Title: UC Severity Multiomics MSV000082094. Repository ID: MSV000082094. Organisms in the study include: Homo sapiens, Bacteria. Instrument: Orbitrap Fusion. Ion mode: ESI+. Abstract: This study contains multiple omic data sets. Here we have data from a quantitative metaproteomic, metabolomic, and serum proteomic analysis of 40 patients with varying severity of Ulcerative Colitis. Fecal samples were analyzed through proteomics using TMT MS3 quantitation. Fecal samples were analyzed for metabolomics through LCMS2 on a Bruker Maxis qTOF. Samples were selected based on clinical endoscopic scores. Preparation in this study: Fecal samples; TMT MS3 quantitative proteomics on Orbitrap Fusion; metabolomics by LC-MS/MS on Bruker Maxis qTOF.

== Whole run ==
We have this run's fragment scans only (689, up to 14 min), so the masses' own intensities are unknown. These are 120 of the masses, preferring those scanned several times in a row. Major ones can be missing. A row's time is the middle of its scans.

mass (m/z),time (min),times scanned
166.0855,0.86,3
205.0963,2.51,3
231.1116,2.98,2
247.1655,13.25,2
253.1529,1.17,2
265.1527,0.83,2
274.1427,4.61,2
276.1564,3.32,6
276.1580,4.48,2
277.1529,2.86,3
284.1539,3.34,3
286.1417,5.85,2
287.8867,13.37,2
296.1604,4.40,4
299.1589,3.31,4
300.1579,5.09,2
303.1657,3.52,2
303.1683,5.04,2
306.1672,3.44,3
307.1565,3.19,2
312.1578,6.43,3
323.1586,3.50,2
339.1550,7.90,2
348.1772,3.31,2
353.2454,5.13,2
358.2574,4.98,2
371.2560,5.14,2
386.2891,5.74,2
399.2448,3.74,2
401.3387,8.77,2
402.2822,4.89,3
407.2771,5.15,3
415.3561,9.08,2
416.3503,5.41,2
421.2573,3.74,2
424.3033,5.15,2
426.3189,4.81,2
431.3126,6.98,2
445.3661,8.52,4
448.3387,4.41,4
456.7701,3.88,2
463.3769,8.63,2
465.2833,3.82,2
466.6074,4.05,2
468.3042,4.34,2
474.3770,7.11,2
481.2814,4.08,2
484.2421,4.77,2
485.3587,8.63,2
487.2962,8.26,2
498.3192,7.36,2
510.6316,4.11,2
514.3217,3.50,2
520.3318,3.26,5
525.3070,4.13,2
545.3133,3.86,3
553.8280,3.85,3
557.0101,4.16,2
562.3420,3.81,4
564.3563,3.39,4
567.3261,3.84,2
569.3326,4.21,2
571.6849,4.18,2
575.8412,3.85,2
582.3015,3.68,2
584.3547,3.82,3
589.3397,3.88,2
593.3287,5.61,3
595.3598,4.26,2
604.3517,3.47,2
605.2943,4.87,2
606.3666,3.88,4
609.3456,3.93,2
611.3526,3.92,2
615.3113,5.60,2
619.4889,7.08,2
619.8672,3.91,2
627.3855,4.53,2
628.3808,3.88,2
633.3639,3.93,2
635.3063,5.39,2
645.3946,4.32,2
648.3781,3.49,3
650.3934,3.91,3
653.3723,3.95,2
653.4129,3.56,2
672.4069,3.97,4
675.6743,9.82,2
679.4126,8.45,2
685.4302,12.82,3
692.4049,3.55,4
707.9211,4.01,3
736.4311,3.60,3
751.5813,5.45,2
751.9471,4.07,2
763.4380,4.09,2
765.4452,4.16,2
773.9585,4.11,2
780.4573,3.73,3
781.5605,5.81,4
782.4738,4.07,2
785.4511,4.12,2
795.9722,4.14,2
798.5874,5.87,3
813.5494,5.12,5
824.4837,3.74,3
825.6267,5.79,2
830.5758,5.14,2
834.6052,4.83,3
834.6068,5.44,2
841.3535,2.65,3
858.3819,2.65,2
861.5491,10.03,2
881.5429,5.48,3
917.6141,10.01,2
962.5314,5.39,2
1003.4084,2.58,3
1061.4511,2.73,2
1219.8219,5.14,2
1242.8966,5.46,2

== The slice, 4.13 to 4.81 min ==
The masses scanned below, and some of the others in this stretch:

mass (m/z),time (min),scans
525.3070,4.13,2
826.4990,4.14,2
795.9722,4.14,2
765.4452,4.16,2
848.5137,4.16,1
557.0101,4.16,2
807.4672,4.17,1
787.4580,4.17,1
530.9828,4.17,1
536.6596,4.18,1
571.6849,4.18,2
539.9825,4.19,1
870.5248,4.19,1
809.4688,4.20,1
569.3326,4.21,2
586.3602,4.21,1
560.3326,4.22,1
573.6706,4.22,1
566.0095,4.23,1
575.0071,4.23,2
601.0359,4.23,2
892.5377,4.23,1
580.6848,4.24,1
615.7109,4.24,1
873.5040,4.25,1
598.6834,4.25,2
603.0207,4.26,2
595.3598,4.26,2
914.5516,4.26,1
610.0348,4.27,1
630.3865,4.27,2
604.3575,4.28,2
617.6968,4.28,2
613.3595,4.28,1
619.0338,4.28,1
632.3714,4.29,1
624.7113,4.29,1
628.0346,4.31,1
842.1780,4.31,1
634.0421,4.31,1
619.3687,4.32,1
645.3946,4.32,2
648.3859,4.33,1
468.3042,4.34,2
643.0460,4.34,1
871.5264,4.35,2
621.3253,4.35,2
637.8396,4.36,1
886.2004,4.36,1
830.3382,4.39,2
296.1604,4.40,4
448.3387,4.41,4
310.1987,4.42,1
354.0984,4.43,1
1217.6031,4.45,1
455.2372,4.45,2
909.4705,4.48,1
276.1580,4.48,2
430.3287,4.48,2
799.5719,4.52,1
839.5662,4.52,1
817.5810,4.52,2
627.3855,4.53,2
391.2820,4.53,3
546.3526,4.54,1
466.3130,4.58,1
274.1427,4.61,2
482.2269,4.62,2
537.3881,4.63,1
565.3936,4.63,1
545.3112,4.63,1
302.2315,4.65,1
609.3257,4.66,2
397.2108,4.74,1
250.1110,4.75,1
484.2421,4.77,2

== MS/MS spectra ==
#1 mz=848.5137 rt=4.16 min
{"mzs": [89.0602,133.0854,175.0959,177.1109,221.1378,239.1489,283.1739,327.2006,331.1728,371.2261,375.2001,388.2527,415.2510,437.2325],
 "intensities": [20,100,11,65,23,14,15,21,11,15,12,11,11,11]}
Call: By mass alone: 89.0602 C4H9O2+. No formula scored well. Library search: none.

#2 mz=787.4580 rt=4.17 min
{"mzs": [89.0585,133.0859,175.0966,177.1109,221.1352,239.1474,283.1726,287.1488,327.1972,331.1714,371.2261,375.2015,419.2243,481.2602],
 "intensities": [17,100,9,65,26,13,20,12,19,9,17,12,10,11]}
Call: By mass alone: 89.0585 C4H9O2+. No formula scored well. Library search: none.

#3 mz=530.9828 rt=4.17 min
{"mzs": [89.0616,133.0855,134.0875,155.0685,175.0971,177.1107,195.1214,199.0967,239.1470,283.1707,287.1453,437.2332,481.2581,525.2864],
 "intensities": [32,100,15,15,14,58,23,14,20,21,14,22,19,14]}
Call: No formula scored well. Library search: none.

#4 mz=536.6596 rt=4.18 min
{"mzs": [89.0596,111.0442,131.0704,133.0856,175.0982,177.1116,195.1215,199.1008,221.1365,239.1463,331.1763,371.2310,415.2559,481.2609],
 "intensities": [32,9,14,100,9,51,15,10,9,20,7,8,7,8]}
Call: By mass alone: 89.0596 C4H9O2+. No formula scored well. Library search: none.

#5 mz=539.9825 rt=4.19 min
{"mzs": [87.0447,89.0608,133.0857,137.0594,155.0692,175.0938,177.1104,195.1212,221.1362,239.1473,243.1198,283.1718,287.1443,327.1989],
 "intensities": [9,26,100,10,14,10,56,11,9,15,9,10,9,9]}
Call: By mass alone: 89.0608 C4H9O2+, 87.0447 C4H7O2+. No formula scored well. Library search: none.

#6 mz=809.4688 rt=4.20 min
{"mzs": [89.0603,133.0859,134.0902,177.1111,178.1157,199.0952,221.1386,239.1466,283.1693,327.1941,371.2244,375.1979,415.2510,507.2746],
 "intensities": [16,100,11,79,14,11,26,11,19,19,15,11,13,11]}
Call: By mass alone: 89.0603 C4H9O2+. No formula scored well. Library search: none.

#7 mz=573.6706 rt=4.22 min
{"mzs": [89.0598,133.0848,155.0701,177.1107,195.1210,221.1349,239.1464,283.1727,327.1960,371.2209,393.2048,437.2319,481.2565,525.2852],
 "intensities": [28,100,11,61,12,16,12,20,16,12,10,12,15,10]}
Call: By mass alone: 89.0598 C4H9O2+. No formula scored well. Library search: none.

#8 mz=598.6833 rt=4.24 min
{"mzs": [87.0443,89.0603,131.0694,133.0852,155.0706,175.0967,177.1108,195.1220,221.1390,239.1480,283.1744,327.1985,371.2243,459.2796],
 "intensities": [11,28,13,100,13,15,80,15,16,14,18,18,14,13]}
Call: By mass alone: 89.0603 C4H9O2+, 87.0443 C4H7O2+. No formula scored well. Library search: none.

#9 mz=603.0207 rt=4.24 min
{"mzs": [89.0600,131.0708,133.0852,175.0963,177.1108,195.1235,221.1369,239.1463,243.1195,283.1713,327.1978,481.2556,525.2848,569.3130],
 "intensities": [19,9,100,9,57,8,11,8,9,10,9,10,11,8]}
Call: By mass alone: 89.0600 C4H9O2+. No formula scored well. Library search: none.

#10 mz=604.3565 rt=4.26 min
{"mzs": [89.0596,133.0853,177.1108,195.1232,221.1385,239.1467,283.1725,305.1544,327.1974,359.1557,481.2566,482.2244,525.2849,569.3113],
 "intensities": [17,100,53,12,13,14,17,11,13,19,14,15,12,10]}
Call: By mass alone: 89.0596 C4H9O2+. Tentative formulas, best first: C30H55NO9P+ 0.22. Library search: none.

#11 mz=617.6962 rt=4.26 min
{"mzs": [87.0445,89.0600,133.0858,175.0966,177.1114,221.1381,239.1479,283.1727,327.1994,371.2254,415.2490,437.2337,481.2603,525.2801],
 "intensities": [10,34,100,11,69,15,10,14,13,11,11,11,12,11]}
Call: By mass alone: 89.0600 C4H9O2+, 87.0445 C4H7O2+. No formula scored well. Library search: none.

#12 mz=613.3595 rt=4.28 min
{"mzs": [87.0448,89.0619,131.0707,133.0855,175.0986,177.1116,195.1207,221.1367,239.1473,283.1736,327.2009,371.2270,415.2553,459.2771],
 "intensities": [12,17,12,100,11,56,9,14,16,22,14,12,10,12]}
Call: By mass alone: 87.0448 C4H7O2+. No formula scored well. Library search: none.

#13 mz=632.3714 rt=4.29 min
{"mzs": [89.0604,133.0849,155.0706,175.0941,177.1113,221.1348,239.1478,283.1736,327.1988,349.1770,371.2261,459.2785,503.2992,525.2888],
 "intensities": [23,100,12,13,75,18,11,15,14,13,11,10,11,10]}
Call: By mass alone: 89.0604 C4H9O2+. No formula scored well. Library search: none.

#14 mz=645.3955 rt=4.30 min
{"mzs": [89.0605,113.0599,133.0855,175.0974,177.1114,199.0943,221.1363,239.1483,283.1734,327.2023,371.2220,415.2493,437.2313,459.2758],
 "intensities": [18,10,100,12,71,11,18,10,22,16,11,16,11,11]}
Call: Ion formula probably C30H57N6O7S+. This spectrum alone may not be enough to confirm it. Estimated probability 0.54.
Annotated peaks:
- m/z 113.0599 C6H9O2+

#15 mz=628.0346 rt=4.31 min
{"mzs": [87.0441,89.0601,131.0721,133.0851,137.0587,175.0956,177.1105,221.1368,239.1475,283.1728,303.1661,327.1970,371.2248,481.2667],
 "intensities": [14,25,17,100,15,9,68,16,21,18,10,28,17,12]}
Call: By mass alone: 89.0601 C4H9O2+, 87.0441 C4H7O2+. No formula scored well. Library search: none.

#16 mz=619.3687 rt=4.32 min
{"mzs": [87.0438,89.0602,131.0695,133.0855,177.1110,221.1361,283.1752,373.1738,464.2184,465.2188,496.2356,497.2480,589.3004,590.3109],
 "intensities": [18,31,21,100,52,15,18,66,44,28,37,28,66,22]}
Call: By mass alone: 89.0602 C4H9O2+, 87.0438 C4H7O2+. No formula scored well. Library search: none.

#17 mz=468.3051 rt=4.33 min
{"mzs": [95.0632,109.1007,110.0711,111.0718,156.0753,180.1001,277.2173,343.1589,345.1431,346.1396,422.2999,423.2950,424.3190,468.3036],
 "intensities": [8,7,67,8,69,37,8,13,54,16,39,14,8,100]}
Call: Ion formula probably C24H42N3O6+. Estimated probability 0.53. Class: Carboxylic acids and derivatives.
Chance of each structure for C24H41N3O6 [M+H]+:
- 11% CCCCCCCCC1OOC(CCCCCCCC(=O)NC(Cc2cnc[nH]2)C(=O)O)O1 (in silico)
- 89% none of these
Annotated peaks:
- m/z 109.1007 C8H13+
- m/z 110.0711 C5H8N3+
- m/z 156.0753 C6H10N3O2+
- m/z 180.1001 C10H14NO2+
- m/z 277.2173 C18H29O2+ (loss of C6H13N3O4)
- m/z 422.2999 C23H40N3O4+ (loss of CH2O2)
- m/z 424.3190 C23H42N3O4+ (loss of CO2)
- m/z 468.3036 precursor

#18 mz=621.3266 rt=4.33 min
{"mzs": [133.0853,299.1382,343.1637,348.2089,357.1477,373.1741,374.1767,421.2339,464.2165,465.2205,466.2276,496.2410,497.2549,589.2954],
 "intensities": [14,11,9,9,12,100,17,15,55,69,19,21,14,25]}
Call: Ion formula probably C34H45N4O7+. Estimated probability 0.74.
Annotated peaks:
- m/z 299.1382 C17H19N2O3+
- m/z 343.1637 C19H23N2O4+
- m/z 357.1477 C24H21O3+
- m/z 373.1741 C20H25N2O5+
- m/z 464.2165 C26H30N3O5+ (loss of C8H15NO2)
- m/z 496.2410 C27H34N3O6+ (loss of C7H11NO)
- m/z 589.2954 C33H41N4O6+ (loss of CH4O)

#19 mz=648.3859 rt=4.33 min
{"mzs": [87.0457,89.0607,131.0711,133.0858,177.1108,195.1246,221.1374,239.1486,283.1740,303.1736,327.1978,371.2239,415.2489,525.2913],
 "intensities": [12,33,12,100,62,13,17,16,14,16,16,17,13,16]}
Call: By mass alone: 89.0607 C4H9O2+. No formula scored well. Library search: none.

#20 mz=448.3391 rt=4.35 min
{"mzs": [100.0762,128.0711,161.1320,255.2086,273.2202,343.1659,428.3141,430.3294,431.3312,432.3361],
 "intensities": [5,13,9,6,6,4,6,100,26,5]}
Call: The ion is C27H46NO4+. Estimated probability 1.00. Class: Steroids and steroid derivatives.
Annotated peaks:
- m/z 100.0762 C5H10NO+
- m/z 128.0711 C6H10NO2+
- m/z 161.1320 C12H17+
- m/z 255.2086 C19H27+ (loss of C8H19NO4)
- m/z 273.2202 C19H29O+ (loss of C8H17NO3)
- m/z 430.3294 C27H44NO3+ (loss of H2O)

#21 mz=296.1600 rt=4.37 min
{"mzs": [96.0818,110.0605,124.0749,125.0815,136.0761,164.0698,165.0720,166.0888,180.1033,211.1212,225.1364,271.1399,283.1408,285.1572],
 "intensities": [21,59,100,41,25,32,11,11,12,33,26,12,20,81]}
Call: By mass alone: 136.0761 C8H10NO+, 110.0605 C6H8NO+, 96.0818 C6H10N+. No formula scored well. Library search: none.

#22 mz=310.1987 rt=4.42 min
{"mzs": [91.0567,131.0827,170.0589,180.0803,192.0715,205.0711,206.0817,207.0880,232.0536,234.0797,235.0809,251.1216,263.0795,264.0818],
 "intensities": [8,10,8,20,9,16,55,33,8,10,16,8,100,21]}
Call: Ion formula probably C17H28NO4+. This spectrum alone may not be enough to confirm it. Much of the strong signal is not assigned to this ion.

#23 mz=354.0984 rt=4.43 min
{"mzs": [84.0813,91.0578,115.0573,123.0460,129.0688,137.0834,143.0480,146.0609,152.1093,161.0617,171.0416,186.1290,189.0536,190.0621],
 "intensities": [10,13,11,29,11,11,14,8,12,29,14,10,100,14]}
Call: By mass alone: 84.0813 C5H10N+. No formula scored well. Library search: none.

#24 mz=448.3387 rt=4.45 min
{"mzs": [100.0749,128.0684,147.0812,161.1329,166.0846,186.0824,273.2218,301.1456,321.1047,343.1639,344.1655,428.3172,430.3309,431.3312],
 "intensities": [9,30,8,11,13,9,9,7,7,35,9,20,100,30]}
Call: Ion formula probably C27H46NO4+. Estimated probability 0.79.
Annotated peaks:
- m/z 100.0749 C5H10NO+
- m/z 147.0812 C10H11O+
- m/z 161.1329 C12H17+
- m/z 166.0846 C9H12NO2+
- m/z 273.2218 C19H29O+ (loss of C8H17NO3)
- m/z 430.3309 C27H44NO3+ (loss of H2O)

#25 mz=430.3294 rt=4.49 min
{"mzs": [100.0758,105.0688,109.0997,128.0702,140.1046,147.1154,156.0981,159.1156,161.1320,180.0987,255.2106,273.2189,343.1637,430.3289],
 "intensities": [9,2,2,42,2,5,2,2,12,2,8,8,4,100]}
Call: C27H44NO3+; most likely C27H43NO3 as [M+H]+. No structure assigned. Estimated probability 0.84. Class: Steroids and steroid derivatives.
Annotated peaks:
- m/z 100.0758 C5H10NO+
- m/z 105.0688 C8H9+
- m/z 109.0997 C8H13+
- m/z 128.0702 C6H10NO2+
- m/z 147.1154 C11H15+
- m/z 159.1156 C12H15+
- m/z 161.1320 C12H17+
- m/z 255.2106 C19H27+ (loss of C8H17NO3)
- m/z 273.2189 C19H29O+ (loss of C8H15NO2)
- m/z 430.3289 precursor

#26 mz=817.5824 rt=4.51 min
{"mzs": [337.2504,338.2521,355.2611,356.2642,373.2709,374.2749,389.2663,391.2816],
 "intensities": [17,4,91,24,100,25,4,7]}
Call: The ion is C48H81O10+. Estimated probability 1.00. Class: Steroids and steroid derivatives.
Annotated peaks:
- m/z 337.2504 C24H33O+
- m/z 355.2611 C24H35O2+
- m/z 373.2709 C24H37O3+
- m/z 389.2663 C24H37O4+
- m/z 391.2816 C24H39O4+

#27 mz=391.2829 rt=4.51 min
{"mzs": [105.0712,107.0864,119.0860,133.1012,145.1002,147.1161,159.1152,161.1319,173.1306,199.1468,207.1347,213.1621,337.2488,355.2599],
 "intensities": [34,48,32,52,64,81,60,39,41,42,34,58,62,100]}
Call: Neutral formula C24H40O5 ([M+H-H2O]+); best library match cholic acid, SMILES CC(CCC(=O)O)C1CCC2C3C(O)CC4CC(O)CCC4(C)C3CC(O)C12C. Could also be 3a,4b,7a-trihydroxy-5b-cholanoic acid (CC(CCC(=O)O)C1CCC2C3C(O)CC4C(O)C(O)CCC4(C)C3CCC12C). Compound class: Lipids and lipid-like molecules > Steroids and steroid derivatives.
Annotated peaks:
- m/z 107.0864 C8H11+
- m/z 119.0860 C9H11+
- m/z 133.1012 C10H13+
- m/z 145.1002 C11H13+
- m/z 147.1161 C11H15+
- m/z 159.1152 C12H15+
- m/z 161.1319 C12H17+
- m/z 173.1306 C13H17+
- m/z 199.1468 C15H19+ (loss of C9H20O4)
- m/z 213.1621 C16H21+ (loss of C8H18O4)
- m/z 337.2488 C24H33O+ (loss of 3 H2O)
- m/z 355.2599 C24H35O2+ (loss of 2 H2O)

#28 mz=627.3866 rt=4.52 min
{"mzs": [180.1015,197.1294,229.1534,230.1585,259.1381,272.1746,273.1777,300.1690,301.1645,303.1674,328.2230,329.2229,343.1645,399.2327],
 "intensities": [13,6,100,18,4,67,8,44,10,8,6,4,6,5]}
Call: C33H51N6O6+; most likely C33H50N6O6 as [M+H]+. No structure assigned. Estimated probability 0.93.
Annotated peaks:
- m/z 180.1015 C10H14NO2+
- m/z 197.1294 C10H17N2O2+
- m/z 229.1534 C11H21N2O3+
- m/z 259.1381 C10H19N4O4+
- m/z 272.1746 C16H22N3O+
- m/z 300.1690 C17H22N3O2+
- m/z 328.2230 C16H30N3O4+
- m/z 399.2327 C17H31N6O5+

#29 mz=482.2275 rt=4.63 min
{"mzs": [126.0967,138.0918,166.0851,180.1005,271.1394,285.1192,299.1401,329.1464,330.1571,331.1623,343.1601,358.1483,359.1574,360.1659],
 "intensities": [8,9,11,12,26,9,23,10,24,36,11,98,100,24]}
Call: C26H32N3O6+; most likely C26H31N3O6 as [M+H]+. No structure assigned. Estimated probability 0.75. Class: Tetrapyrroles and derivatives.
Annotated peaks:
- m/z 138.0918 C8H12NO+
- m/z 166.0851 C9H12NO2+
- m/z 180.1005 C10H14NO2+
- m/z 329.1464 C18H21N2O4+ (loss of C8H11NO2)
- m/z 330.1571 C21H20N3O+ (loss of C5H12O5)
- m/z 331.1623 C18H23N2O4+ (loss of C8H9NO2)
- m/z 359.1574 C19H23N2O5+ (loss of C7H9NO)

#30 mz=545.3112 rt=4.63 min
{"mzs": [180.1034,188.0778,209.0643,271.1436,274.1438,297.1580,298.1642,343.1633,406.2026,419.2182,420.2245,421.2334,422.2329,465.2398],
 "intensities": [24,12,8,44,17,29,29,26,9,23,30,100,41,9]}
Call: No formula scored well. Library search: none.

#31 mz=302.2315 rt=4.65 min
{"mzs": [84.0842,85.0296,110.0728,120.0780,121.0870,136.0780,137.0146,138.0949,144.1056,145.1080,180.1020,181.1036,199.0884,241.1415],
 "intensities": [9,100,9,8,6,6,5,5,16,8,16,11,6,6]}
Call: Ion formula probably C16H32NO4+. Estimated probability 0.76. Class: Fatty Acyls.
Annotated peaks:
- m/z 85.0296 C4H5O2+

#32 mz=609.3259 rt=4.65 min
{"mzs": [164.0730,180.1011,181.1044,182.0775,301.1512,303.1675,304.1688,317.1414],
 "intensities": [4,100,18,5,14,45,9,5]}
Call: C33H45N4O7+; most likely C33H44N4O7 as [M+H]+. No structure assigned. Estimated probability 0.85.
Annotated peaks:
- m/z 180.1011 C10H14NO2+
- m/z 182.0775 C4H12N3O5+
- m/z 317.1414 C19H17N4O+

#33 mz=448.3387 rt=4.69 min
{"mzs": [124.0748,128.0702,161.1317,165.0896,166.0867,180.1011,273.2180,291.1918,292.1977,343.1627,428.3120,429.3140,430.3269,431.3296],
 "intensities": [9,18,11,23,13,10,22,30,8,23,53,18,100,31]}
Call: Ion formula probably C27H46NO4+.

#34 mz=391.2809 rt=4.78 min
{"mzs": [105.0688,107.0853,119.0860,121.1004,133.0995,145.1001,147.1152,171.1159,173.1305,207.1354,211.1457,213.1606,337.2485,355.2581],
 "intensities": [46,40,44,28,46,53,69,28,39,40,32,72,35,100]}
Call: The ion is C24H39O4+. Estimated probability 1.00. Class: Steroids and steroid derivatives.
Annotated peaks:
- m/z 105.0688 C8H9+
- m/z 107.0853 C8H11+
- m/z 119.0860 C9H11+
- m/z 121.1004 C9H13+
- m/z 133.0995 C10H13+
- m/z 145.1001 C11H13+
- m/z 147.1152 C11H15+
- m/z 171.1159 C13H15+
- m/z 173.1305 C13H17+
- m/z 211.1457 C16H19+

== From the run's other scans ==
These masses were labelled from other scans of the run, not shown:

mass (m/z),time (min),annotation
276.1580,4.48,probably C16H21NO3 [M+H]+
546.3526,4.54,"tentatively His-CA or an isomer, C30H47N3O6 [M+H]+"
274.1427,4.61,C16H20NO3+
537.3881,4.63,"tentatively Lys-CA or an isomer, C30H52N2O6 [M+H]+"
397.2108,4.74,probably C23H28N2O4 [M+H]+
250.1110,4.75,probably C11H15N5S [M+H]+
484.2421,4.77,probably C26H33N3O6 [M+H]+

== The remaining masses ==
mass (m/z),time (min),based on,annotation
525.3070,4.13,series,"likely a PEG-type polymer or detergent, in a series with steps of C2H4O"
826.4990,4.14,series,"likely a PEG-type polymer or detergent, in a series with steps of C2H4O"
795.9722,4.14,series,"likely a PEG-type polymer or detergent, in a series with steps of C2H4O"
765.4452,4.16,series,"likely a PEG-type polymer or detergent, in a series with steps of C2H4O"
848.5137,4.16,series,"likely a PEG-type polymer or detergent, in a series with steps of C2H4O"
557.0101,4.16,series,"likely a PEG-type polymer or detergent, in a series with steps of C2H4O"
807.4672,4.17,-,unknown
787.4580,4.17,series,"likely a PEG-type polymer or detergent, in a series with steps of C2H4O"
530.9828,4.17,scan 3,unknown
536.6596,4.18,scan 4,unknown
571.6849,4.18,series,"likely a PEG-type polymer or detergent, in a series with steps of C2H4O"
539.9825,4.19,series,"likely a PEG-type polymer or detergent, in a series with steps of C2H4O"
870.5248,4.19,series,"likely a PEG-type polymer or detergent, in a series with steps of C2H4O"
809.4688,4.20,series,"likely a PEG-type polymer or detergent, in a series with steps of C2H4O"
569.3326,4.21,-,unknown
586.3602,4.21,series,"likely a PEG-type polymer or detergent, in a series with steps of C2H4O"
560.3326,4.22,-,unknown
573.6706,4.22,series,"likely a PEG-type polymer or detergent, in a series with steps of C2H4O"
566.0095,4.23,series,"likely a PEG-type polymer or detergent, in a series with steps of C2H4O"
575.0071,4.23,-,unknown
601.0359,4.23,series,"likely a PEG-type polymer or detergent, in a series with steps of C2H4O"
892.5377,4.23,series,"likely a PEG-type polymer or detergent, in a series with steps of C2H4O"
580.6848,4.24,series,"likely a PEG-type polymer or detergent, in a series with steps of C2H4O"
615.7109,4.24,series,"likely a PEG-type polymer or detergent, in a series with steps of C2H4O"
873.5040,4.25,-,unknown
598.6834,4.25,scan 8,unknown
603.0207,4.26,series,"likely a PEG-type polymer or detergent, in a series with steps of C2H4O"
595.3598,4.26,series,"likely a PEG-type polymer or detergent, in a series with steps of C2H4O"
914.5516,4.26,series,"likely a PEG-type polymer or detergent, in a series with steps of C2H4O"
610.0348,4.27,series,"likely a PEG-type polymer or detergent, in a series with steps of C2H4O"
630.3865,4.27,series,"likely a PEG-type polymer or detergent, in a series with steps of C2H4O"
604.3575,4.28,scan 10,unknown
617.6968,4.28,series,"likely a PEG-type polymer or detergent, in a series with steps of C2H4O"
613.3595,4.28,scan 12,unknown
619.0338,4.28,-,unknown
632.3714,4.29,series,"likely a PEG-type polymer or detergent, in a series with steps of C2H4O"
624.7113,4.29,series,"likely a PEG-type polymer or detergent, in a series with steps of C2H4O"
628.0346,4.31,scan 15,unknown
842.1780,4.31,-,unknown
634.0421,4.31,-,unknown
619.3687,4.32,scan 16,unknown
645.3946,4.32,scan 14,tentatively C30H57N6O7S+
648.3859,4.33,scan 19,unknown
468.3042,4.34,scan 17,tentatively C24H42N3O6+
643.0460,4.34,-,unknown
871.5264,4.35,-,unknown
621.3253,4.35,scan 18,tentatively C34H45N4O7+
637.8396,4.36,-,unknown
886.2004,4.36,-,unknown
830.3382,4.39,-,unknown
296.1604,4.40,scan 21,unknown
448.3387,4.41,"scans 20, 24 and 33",C27H46NO4+
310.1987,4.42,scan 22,tentatively C17H28NO4+ (the spectrum may be mixed)
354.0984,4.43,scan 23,unknown
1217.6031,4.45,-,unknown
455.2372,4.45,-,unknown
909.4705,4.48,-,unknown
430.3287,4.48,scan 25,probably C27H43NO3 [M+H]+
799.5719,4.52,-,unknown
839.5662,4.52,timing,probably [2M+Na]+ of the molecule that gives 391.2820 (putatively cholic acid or an isomer)
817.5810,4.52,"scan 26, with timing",probably [2M+H]+ of the molecule that gives 391.2820 (putatively cholic acid or an isomer)
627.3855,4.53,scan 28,probably C33H50N6O6 [M+H]+
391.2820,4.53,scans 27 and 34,"putatively cholic acid or an isomer, C24H40O5 [M+H-H2O]+"
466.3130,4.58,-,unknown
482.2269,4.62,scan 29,probably C26H31N3O6 [M+H]+
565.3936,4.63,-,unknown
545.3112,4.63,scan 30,unknown
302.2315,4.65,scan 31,tentatively C16H32NO4+
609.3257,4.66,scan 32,probably C33H44N4O7 [M+H]+

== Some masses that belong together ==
- At 4.53 min, 3 masses probably come from one molecule, putatively cholic acid or an isomer (C24H40O5): 391.2820 [M+H-H2O]+, 817.5810 [2M+H]+ and 839.5662 [2M+Na]+.